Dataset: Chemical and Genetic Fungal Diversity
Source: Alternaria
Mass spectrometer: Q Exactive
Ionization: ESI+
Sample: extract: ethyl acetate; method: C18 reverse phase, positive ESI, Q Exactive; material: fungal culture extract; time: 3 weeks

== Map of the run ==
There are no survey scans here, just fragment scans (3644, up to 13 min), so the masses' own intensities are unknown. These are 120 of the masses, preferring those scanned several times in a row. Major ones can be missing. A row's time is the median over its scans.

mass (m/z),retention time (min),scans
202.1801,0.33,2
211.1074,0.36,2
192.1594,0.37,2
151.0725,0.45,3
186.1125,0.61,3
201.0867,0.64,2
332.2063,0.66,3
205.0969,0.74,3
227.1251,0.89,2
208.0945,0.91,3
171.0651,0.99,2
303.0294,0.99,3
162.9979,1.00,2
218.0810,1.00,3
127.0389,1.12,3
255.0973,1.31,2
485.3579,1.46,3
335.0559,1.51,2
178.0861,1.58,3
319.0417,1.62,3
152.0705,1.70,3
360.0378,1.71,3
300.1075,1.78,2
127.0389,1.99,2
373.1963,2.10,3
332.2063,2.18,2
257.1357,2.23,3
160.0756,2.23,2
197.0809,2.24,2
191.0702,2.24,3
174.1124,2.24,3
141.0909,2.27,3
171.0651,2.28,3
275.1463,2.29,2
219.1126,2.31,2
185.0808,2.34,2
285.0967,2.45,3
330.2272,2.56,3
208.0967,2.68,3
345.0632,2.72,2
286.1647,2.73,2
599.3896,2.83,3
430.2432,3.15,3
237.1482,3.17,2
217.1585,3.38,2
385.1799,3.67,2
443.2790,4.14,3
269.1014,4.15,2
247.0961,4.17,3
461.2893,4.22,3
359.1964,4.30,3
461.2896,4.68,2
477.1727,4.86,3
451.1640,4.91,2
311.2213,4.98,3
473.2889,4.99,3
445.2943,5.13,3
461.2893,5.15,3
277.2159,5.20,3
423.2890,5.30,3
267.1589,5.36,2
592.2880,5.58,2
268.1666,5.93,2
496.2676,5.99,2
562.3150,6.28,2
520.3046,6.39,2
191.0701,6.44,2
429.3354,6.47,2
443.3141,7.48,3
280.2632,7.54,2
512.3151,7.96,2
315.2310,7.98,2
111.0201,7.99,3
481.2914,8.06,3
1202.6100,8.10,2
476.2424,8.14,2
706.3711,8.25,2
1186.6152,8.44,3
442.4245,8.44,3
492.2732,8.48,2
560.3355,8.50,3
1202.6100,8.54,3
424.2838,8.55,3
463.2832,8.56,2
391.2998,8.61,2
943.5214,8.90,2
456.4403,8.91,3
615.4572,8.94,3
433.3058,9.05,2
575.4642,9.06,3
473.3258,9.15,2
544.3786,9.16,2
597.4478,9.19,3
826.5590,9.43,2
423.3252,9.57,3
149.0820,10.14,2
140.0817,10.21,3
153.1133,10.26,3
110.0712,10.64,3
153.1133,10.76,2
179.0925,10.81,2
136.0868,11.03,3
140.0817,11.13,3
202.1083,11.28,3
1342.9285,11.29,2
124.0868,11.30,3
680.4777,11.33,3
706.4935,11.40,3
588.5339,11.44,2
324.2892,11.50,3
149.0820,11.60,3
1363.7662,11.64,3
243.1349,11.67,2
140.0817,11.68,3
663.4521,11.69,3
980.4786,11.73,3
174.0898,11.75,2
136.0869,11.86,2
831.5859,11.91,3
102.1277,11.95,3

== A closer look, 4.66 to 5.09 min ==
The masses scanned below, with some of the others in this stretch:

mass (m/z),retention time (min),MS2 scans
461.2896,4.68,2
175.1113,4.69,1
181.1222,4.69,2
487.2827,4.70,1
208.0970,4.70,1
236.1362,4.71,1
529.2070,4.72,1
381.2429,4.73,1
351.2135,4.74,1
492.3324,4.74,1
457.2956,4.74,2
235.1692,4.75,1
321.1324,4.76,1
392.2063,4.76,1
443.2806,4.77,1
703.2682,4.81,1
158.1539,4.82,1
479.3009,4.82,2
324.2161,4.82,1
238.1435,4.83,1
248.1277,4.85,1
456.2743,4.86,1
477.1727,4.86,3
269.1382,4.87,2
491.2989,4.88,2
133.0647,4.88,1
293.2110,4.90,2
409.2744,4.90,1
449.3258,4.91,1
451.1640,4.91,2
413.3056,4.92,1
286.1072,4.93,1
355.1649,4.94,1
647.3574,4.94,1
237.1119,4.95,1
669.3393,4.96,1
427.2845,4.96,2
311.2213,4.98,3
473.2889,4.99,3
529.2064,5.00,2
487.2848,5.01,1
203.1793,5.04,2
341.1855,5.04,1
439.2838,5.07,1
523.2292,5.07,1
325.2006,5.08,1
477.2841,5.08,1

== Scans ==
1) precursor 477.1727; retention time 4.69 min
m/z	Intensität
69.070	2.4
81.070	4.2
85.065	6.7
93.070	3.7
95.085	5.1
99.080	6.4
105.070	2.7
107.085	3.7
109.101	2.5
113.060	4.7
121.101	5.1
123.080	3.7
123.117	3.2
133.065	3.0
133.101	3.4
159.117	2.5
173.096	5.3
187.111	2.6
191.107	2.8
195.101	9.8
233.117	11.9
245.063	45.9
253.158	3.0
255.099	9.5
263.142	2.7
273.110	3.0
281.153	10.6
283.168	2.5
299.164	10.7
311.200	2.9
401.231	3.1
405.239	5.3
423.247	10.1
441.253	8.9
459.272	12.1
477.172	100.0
Likely formula C22H30O10 ([M+Na]+, ion C22H30NaO10+). (p = 0.97).
Peak assignments:
- m/z 477.172 precursor
- m/z 299.164 C19H23O3+
- m/z 283.168 C19H23O2+
- m/z 281.153 C19H21O2+
- m/z 273.110 C14H18NaO4+
- m/z 263.142 C19H19O+
- m/z 255.099 C14H16NaO3+
- m/z 253.158 C18H21O+
- m/z 245.063 C8H14NaO7+
- m/z 233.117 C14H17O3+
- m/z 195.101 C11H15O3+
- m/z 191.107 C12H15O2+
- m/z 187.111 C13H15O+
- m/z 173.096 C12H13O+
- m/z 159.117 C12H15+
- m/z 133.101 C10H13+
- m/z 133.065 C9H9O+
- m/z 123.117 C9H15+
- m/z 123.080 C8H11O+
- m/z 113.060 C6H9O2+
- m/z 109.101 C8H13+
- m/z 107.085 C8H11+
- m/z 105.070 C8H9+
- m/z 99.080 C6H11O+
- m/z 95.085 C7H11+
- m/z 93.070 C7H9+
- m/z 85.065 C5H9O+
- m/z 81.070 C6H9+
- m/z 69.070 C5H9+

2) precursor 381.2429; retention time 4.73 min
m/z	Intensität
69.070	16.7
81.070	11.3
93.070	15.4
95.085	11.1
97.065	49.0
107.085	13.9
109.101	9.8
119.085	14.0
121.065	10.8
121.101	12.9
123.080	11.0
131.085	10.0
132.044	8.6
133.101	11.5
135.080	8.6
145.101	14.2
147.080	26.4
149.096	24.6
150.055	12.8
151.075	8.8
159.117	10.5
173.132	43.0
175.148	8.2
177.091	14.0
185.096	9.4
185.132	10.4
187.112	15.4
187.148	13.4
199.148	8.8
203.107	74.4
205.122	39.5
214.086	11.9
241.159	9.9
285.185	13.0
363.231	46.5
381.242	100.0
Ion formula probably C25H33O3+. (p = 0.79).
Peak assignments:
- m/z 381.242 precursor
- m/z 363.231 C25H31O2+
- m/z 285.185 C19H25O2+
- m/z 241.159 C17H21O+
- m/z 205.122 C13H17O2+
- m/z 203.107 C13H15O2+
- m/z 199.148 C15H19+
- m/z 187.148 C14H19+
- m/z 187.112 C13H15O+
- m/z 185.132 C14H17+
- m/z 185.096 C13H13O+
- m/z 177.091 C11H13O2+
- m/z 175.148 C13H19+
- m/z 173.132 C13H17+
- m/z 159.117 C12H15+
- m/z 151.075 C9H11O2+
- m/z 149.096 C10H13O+
- m/z 147.080 C10H11O+
- m/z 145.101 C11H13+
- m/z 135.080 C9H11O+
- m/z 133.101 C10H13+
- m/z 131.085 C10H11+
- m/z 123.080 C8H11O+
- m/z 121.065 C8H9O+
- m/z 119.085 C9H11+
- m/z 109.101 C8H13+
- m/z 107.085 C8H11+
- m/z 97.065 C6H9O+
- m/z 95.085 C7H11+
- m/z 93.070 C7H9+
- m/z 81.070 C6H9+
- m/z 69.070 C5H9+

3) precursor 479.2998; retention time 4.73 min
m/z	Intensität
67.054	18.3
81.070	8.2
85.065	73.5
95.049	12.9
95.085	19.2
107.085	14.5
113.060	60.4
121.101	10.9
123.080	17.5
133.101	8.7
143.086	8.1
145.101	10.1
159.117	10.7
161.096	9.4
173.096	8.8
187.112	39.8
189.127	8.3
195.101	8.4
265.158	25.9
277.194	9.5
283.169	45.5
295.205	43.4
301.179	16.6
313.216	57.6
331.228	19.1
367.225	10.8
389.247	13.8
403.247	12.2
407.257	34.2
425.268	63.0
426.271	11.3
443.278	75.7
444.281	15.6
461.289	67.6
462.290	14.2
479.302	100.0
Likely formula C27H42O7 ([M+H]+, ion C27H43O7+). (p = 0.81).
Peak assignments:
- m/z 479.302 precursor
- m/z 461.289 C27H41O6+
- m/z 443.278 C27H39O5+
- m/z 425.268 C27H37O4+
- m/z 407.257 C27H35O3+
- m/z 403.247 C24H35O5+
- m/z 389.247 C27H33O2+
- m/z 367.225 C24H31O3+
- m/z 313.216 C21H29O2+
- m/z 301.179 C19H25O3+
- m/z 195.101 C11H15O3+
- m/z 189.127 C13H17O+
- m/z 187.112 C13H15O+
- m/z 173.096 C12H13O+
- m/z 161.096 C11H13O+
- m/z 159.117 C12H15+
- m/z 145.101 C11H13+
- m/z 143.086 C11H11+
- m/z 133.101 C10H13+
- m/z 123.080 C8H11O+
- m/z 113.060 C6H9O2+
- m/z 107.085 C8H11+
- m/z 95.085 C7H11+
- m/z 95.049 C6H7O+
- m/z 85.065 C5H9O+
- m/z 81.070 C6H9+
- m/z 67.054 C5H7+

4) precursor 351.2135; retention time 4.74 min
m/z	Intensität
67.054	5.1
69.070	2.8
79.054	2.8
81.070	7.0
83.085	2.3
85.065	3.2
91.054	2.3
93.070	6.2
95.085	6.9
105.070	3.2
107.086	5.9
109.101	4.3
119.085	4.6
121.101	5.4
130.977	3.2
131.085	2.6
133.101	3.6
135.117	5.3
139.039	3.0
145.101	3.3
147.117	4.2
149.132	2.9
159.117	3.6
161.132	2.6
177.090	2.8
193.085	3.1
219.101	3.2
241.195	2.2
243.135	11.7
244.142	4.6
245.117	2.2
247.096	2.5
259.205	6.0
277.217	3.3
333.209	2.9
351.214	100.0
Likely formula C18H32O5 ([M+Na]+, ion C18H32NaO5+). A better scan would help confirm this. (p = 0.80).
Peak assignments:
- m/z 351.214 precursor
- m/z 277.217 C18H29O2+
- m/z 259.205 C18H27O+
- m/z 193.085 C11H13O3+
- m/z 177.090 C11H13O2+
- m/z 161.132 C12H17+
- m/z 159.117 C12H15+
- m/z 149.132 C11H17+
- m/z 147.117 C11H15+
- m/z 145.101 C11H13+
- m/z 139.039 C7H7O3+
- m/z 135.117 C10H15+
- m/z 133.101 C10H13+
- m/z 131.085 C10H11+
- m/z 119.085 C9H11+
- m/z 109.101 C8H13+
- m/z 107.086 C8H11+
- m/z 105.070 C8H9+
- m/z 95.085 C7H11+
- m/z 93.070 C7H9+
- m/z 91.054 C7H7+
- m/z 85.065 C5H9O+
- m/z 83.085 C6H11+
- m/z 81.070 C6H9+
- m/z 79.054 C6H7+
- m/z 69.070 C5H9+
- m/z 67.054 C5H7+

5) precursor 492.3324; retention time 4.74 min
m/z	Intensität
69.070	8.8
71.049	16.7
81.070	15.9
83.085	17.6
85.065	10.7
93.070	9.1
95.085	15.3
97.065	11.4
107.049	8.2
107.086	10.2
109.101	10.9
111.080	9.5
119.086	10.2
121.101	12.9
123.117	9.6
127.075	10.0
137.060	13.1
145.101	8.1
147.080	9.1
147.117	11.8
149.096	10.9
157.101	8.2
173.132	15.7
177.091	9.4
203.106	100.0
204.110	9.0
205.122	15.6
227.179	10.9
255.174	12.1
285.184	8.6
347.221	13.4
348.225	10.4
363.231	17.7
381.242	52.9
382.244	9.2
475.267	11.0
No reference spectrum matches. Formula candidates: C28H46NO6+, score 0.44. By mass alone: 173.132 C13H17+, 157.101 C12H13+, 149.096 C10H13O+, 147.117 C11H15+, 145.101 C11H13+, 137.060 C8H9O2+, 127.075 C7H11O2+, 123.117 C9H15+, 119.086 C9H11+, 111.080 C7H11O+, 109.101 C8H13+, 107.086 C8H11+, 107.049 C7H7O+, 97.065 C6H9O+, 95.085 C7H11+, 93.070 C7H9+, 85.065 C5H9O+, 83.085 C6H11+, 81.070 C6H9+, 71.049 C4H7O+, 69.070 C5H9+.

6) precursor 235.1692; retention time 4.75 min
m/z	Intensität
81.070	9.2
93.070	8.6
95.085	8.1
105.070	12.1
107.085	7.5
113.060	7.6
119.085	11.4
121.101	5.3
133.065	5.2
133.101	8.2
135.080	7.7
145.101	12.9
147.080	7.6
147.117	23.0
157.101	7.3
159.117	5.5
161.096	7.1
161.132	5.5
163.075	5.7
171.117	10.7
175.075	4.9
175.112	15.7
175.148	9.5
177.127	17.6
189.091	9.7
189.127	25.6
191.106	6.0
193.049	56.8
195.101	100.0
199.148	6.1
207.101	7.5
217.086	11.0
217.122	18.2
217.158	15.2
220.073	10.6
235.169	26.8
The ion is C15H23O2+.

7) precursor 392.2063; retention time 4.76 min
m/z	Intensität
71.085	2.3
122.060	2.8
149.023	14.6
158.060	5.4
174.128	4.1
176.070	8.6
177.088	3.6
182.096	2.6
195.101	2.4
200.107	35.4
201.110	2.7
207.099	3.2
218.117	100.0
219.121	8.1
Ion formula probably C21H30NO6+. (p = 0.87).
Peak assignments:
- m/z 218.117 C13H16NO2+
- m/z 200.107 C13H14NO+
- m/z 176.070 C10H10NO2+
- m/z 174.128 C12H16N+
- m/z 158.060 C10H8NO+
- m/z 149.023 C8H5O3+

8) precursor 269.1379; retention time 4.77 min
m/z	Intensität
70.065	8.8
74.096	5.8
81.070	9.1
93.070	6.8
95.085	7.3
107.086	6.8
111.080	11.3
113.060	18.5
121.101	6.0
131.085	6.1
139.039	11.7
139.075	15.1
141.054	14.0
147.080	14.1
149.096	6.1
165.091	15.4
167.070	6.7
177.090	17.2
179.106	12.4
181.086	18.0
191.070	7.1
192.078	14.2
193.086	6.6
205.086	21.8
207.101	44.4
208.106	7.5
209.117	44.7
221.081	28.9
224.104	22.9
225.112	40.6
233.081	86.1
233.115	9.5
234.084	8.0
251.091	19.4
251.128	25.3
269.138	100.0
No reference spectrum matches. No confident formula. Mass differences fit H2O to 251.128, C2H4O2 to 209.117. By mass alone: 165.091 C10H13O2+, 149.096 C10H13O+, 141.054 C7H9O3+, 139.075 C8H11O2+, 139.039 C7H7O3+, 131.085 C10H11+, 113.060 C6H9O2+, 111.080 C7H11O+, 107.086 C8H11+, 95.085 C7H11+, 93.070 C7H9+, 81.070 C6H9+, 74.096 C4H12N+, 70.065 C4H8N+.

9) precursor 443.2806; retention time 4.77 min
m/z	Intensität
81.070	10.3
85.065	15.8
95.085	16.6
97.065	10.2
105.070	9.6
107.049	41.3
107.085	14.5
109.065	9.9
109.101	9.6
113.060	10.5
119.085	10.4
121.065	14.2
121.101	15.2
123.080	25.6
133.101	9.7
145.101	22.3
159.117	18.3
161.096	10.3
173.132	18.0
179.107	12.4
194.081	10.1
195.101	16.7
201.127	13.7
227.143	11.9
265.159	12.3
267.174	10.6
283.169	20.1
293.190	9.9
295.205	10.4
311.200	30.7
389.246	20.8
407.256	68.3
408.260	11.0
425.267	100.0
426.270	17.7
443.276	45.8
Elutes with scan 3, and together they fit one molecule, C27H42O7, as [M+H]+ there and [M+H-2H2O]+ here. That would make the ion C27H39O5+.
Peak assignments:
- m/z 443.276 precursor
- m/z 425.267 C27H37O4+
- m/z 407.256 C27H35O3+
- m/z 389.246 C27H33O2+
- m/z 311.200 C21H27O2+
- m/z 295.205 C21H27O+
- m/z 293.190 C21H25O+
- m/z 283.169 C19H23O2+
- m/z 267.174 C19H23O+
- m/z 265.159 C19H21O+
- m/z 227.143 C16H19O+
- m/z 201.127 C14H17O+
- m/z 195.101 C11H15O3+
- m/z 179.107 C11H15O2+
- m/z 173.132 C13H17+
- m/z 161.096 C11H13O+
- m/z 159.117 C12H15+
- m/z 145.101 C11H13+
- m/z 133.101 C10H13+
- m/z 123.080 C8H11O+
- m/z 121.065 C8H9O+
- m/z 119.085 C9H11+
- m/z 113.060 C6H9O2+
- m/z 109.101 C8H13+
- m/z 109.065 C7H9O+
- m/z 107.085 C8H11+
- m/z 107.049 C7H7O+
- m/z 105.070 C8H9+
- m/z 97.065 C6H9O+
- m/z 95.085 C7H11+
- m/z 85.065 C5H9O+
- m/z 81.070 C6H9+

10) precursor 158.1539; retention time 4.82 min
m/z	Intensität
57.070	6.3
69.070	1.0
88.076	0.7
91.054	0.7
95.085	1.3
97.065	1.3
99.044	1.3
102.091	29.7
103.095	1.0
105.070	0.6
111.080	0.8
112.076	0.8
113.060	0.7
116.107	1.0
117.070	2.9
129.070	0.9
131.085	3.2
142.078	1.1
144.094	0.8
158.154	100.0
Likely formula C9H19NO ([M+H]+, ion C9H20NO+). A better scan would help confirm this. (p = 0.90).
Peak assignments:
- m/z 158.154 precursor
- m/z 102.091 C5H12NO+
- m/z 95.085 C7H11+
- m/z 57.070 C4H9+

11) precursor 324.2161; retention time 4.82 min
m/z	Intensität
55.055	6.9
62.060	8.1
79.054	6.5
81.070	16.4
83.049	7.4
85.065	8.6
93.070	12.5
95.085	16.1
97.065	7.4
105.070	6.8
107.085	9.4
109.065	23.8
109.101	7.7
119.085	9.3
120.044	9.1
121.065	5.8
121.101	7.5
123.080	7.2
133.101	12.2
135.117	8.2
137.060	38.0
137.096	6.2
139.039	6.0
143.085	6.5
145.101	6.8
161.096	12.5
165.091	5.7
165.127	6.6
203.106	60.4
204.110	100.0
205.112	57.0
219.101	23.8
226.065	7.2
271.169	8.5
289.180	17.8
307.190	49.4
Ion formula probably C18H30NO4+. Much of the strong signal is not assigned to this ion.

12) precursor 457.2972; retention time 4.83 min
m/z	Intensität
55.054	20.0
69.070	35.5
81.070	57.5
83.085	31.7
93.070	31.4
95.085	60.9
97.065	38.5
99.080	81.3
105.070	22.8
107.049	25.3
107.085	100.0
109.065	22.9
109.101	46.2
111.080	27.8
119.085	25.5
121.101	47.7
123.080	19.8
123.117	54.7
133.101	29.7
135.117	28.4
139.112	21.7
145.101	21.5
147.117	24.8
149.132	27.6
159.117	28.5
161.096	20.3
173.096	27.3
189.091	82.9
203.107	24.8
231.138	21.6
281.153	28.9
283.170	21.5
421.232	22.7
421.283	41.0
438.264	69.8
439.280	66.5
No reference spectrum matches. Formula candidates: C27H42N2O2P+, score 0.15. By mass alone: 159.117 C12H15+, 149.132 C11H17+, 147.117 C11H15+, 145.101 C11H13+, 139.112 C9H15O+, 135.117 C10H15+, 133.101 C10H13+, 123.117 C9H15+, 123.080 C8H11O+, 119.085 C9H11+, 111.080 C7H11O+, 109.101 C8H13+, 109.065 C7H9O+, 107.085 C8H11+, 107.049 C7H7O+, 105.070 C8H9+, 99.080 C6H11O+, 97.065 C6H9O+, 95.085 C7H11+, 93.070 C7H9+, 83.085 C6H11+, 81.070 C6H9+, 69.070 C5H9+, 55.054 C4H7+.

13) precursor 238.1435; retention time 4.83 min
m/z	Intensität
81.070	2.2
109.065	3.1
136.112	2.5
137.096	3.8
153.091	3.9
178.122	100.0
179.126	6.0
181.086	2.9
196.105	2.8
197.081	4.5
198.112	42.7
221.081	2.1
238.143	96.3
Ion formula probably C13H20NO3+. (p = 0.62).
Peak assignments:
- m/z 238.143 precursor
- m/z 198.112 C10H16NO3+
- m/z 178.122 C11H16NO+

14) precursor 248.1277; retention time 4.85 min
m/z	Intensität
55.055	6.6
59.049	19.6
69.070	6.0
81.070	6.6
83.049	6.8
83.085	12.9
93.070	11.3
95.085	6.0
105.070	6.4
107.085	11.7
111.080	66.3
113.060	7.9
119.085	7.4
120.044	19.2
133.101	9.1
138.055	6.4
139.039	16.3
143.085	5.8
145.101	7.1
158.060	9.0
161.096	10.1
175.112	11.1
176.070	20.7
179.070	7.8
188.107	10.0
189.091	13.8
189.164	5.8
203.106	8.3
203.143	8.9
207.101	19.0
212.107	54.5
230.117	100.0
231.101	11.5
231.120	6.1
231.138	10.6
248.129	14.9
Likely formula C14H17NO3 ([M+H]+, ion C14H18NO3+). (p = 0.84).
Peak assignments:
- m/z 248.129 precursor
- m/z 231.101 C14H15O3+
- m/z 230.117 C14H16NO2+
- m/z 212.107 C14H14NO+
- m/z 207.101 C12H15O3+
- m/z 203.106 C13H15O2+
- m/z 189.091 C12H13O2+
- m/z 188.107 C12H14NO+
- m/z 179.070 C10H11O3+
- m/z 176.070 C10H10NO2+
- m/z 175.112 C12H15O+
- m/z 161.096 C11H13O+
- m/z 158.060 C10H8NO+
- m/z 145.101 C11H13+
- m/z 143.085 C11H11+
- m/z 139.039 C7H7O3+
- m/z 138.055 C7H8NO2+
- m/z 133.101 C10H13+
- m/z 120.044 C7H6NO+
- m/z 119.085 C9H11+
- m/z 113.060 C6H9O2+
- m/z 111.080 C7H11O+
- m/z 107.085 C8H11+
- m/z 105.070 C8H9+
- m/z 95.085 C7H11+
- m/z 93.070 C7H9+
- m/z 83.085 C6H11+
- m/z 83.049 C5H7O+
- m/z 81.070 C6H9+
- m/z 69.070 C5H9+
- m/z 59.049 C3H7O+
- m/z 55.055 C4H7+

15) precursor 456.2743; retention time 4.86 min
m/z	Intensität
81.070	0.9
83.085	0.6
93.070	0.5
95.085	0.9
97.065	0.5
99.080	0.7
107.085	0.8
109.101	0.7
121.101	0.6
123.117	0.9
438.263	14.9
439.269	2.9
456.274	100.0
The ion is C27H38NO5+. (p = 0.91).
Peak assignments:
- m/z 456.274 precursor
- m/z 438.263 C27H36NO4+
- m/z 123.117 C9H15+
- m/z 109.101 C8H13+
- m/z 107.085 C8H11+
- m/z 99.080 C6H11O+
- m/z 95.085 C7H11+
- m/z 81.070 C6H9+

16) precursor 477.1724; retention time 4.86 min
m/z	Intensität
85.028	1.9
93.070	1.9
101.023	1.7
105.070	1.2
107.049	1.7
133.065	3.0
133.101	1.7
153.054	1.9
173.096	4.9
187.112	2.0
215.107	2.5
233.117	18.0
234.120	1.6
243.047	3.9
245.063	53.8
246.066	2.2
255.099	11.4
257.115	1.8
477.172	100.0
Likely formula C22H30O10 ([M+Na]+, ion C22H30NaO10+). (p = 0.99).
Peak assignments:
- m/z 477.172 precursor
- m/z 255.099 C14H16NaO3+
- m/z 245.063 C8H14NaO7+
- m/z 243.047 C8H12NaO7+
- m/z 233.117 C14H17O3+
- m/z 215.107 C14H15O2+
- m/z 173.096 C12H13O+
- m/z 133.065 C9H9O+

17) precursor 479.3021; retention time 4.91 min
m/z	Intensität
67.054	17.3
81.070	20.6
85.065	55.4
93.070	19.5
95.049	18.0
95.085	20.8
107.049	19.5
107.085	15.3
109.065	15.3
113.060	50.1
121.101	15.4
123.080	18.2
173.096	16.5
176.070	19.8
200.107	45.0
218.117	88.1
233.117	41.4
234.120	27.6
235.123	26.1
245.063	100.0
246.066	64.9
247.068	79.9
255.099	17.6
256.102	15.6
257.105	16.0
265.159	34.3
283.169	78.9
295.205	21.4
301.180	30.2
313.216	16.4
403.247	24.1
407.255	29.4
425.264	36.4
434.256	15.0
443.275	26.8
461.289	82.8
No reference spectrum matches. No confident formula. By mass alone: 123.080 C8H11O+, 113.060 C6H9O2+, 109.065 C7H9O+, 107.085 C8H11+, 107.049 C7H7O+, 95.085 C7H11+, 95.049 C6H7O+, 93.070 C7H9+, 85.065 C5H9O+, 81.070 C6H9+, 67.054 C5H7+.

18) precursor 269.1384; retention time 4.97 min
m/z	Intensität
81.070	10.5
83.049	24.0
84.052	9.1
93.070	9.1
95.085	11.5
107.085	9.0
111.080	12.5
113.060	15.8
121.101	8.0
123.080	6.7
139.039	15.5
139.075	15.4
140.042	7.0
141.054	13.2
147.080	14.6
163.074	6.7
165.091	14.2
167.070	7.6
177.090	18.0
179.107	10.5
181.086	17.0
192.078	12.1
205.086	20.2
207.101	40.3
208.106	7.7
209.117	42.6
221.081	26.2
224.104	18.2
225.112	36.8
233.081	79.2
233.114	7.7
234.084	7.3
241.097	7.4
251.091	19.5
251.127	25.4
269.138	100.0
Likely formula C14H20O5 ([M+H]+, ion C14H21O5+). (p = 0.90).
Peak assignments:
- m/z 269.138 precursor
- m/z 251.127 C14H19O4+
- m/z 225.112 C12H17O4+
- m/z 224.104 C12H16O4+•
- m/z 221.081 C12H13O4+
- m/z 209.117 C12H17O3+
- m/z 207.101 C12H15O3+
- m/z 205.086 C12H13O3+
- m/z 192.078 C11H12O3+•
- m/z 181.086 C10H13O3+
- m/z 179.107 C11H15O2+
- m/z 177.090 C11H13O2+
- m/z 167.070 C9H11O3+
- m/z 165.091 C10H13O2+
- m/z 147.080 C10H11O+
- m/z 141.054 C7H9O3+
- m/z 139.075 C8H11O2+
- m/z 139.039 C7H7O3+
- m/z 123.080 C8H11O+
- m/z 113.060 C6H9O2+
- m/z 111.080 C7H11O+
- m/z 107.085 C8H11+
- m/z 95.085 C7H11+
- m/z 93.070 C7H9+
- m/z 83.049 C5H7O+
- m/z 81.070 C6H9+
Structure candidates for C14H20O5 [M+H]+, most likely first:
- COc1cc(C(C)=CC(C)(O)C(C)O)oc(=O)c1C: 10%
- Chenopodolan A, COC1=C(C)OC2OC(C)=CC(C(C)(O)C(C)O)=C12: 5%
- none of these: 85%

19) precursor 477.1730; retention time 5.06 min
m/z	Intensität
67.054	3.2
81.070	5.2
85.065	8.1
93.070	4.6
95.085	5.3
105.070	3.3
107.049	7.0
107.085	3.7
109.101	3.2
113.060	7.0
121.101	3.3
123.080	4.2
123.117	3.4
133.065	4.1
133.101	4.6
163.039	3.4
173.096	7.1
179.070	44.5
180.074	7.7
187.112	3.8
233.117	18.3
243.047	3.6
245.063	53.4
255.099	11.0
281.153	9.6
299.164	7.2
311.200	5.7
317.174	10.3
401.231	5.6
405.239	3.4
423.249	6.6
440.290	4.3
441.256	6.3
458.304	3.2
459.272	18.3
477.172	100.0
Likely formula C22H30O10 ([M+Na]+, ion C22H30NaO10+). (p = 0.97).
Peak assignments:
- m/z 477.172 precursor
- m/z 317.174 C19H25O4+
- m/z 299.164 C19H23O3+
- m/z 281.153 C19H21O2+
- m/z 255.099 C14H16NaO3+
- m/z 245.063 C8H14NaO7+
- m/z 243.047 C8H12NaO7+
- m/z 233.117 C14H17O3+
- m/z 187.112 C13H15O+
- m/z 179.070 C10H11O3+
- m/z 173.096 C12H13O+
- m/z 163.039 C9H7O3+
- m/z 133.101 C10H13+
- m/z 133.065 C9H9O+
- m/z 123.117 C9H15+
- m/z 123.080 C8H11O+
- m/z 113.060 C6H9O2+
- m/z 109.101 C8H13+
- m/z 107.085 C8H11+
- m/z 107.049 C7H7O+
- m/z 105.070 C8H9+
- m/z 95.085 C7H11+
- m/z 93.070 C7H9+
- m/z 85.065 C5H9O+
- m/z 81.070 C6H9+
- m/z 67.054 C5H7+

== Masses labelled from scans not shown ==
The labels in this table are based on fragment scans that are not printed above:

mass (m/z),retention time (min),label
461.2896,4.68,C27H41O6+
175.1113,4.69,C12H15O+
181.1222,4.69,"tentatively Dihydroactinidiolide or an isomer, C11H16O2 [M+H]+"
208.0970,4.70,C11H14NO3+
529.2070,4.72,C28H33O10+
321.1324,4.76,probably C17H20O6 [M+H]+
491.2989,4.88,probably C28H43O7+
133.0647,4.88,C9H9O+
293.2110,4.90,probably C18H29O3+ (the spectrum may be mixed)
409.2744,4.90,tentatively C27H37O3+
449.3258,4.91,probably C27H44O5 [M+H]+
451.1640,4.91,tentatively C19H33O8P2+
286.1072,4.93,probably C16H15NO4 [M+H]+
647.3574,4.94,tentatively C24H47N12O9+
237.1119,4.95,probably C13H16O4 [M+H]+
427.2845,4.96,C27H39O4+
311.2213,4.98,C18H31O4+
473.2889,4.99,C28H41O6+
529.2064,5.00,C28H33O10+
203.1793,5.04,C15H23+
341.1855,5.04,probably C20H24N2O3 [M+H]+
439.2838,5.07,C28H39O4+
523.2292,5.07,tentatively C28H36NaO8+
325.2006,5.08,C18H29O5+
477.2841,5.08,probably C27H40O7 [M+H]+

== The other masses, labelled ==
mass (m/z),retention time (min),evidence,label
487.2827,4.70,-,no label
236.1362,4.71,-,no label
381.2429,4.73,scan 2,tentatively C25H33O3+
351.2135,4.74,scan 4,probably C18H32O5 [M+Na]+
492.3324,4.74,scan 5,no label
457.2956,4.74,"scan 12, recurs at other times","no label (perhaps background, or a peak's tail)"
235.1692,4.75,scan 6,probably C15H23O2+
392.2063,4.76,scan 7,tentatively C21H30NO6+
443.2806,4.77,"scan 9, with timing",probably [M+H-2H2O]+ of the molecule that gives 479.3009 (C27H42O7)
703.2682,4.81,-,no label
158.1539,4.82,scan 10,probably C9H19NO [M+H]+
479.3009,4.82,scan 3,probably C27H42O7 [M+H]+
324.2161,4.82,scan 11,tentatively C18H30NO4+ (the spectrum may be mixed)
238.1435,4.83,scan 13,tentatively C13H20NO3+
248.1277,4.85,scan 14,probably C14H17NO3 [M+H]+
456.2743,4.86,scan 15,C27H38NO5+
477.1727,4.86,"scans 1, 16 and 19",probably C22H30O10 [M+Na]+
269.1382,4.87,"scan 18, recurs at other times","probably C14H20O5 [M+H]+ (perhaps background, or a peak's tail)"
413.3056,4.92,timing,probably [M+H-2H2O]+ of the molecule that gives 449.3258 (C27H44O5)
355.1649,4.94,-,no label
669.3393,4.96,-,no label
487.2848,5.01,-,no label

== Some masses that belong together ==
- At 4.82 min, 2 masses probably come from one molecule, C27H42O7: 479.3009 [M+H]+ and 443.2806 [M+H-2H2O]+.
- At 4.91 min, 2 masses probably come from one molecule, C27H44O5: 449.3258 [M+H]+ and 413.3056 [M+H-2H2O]+.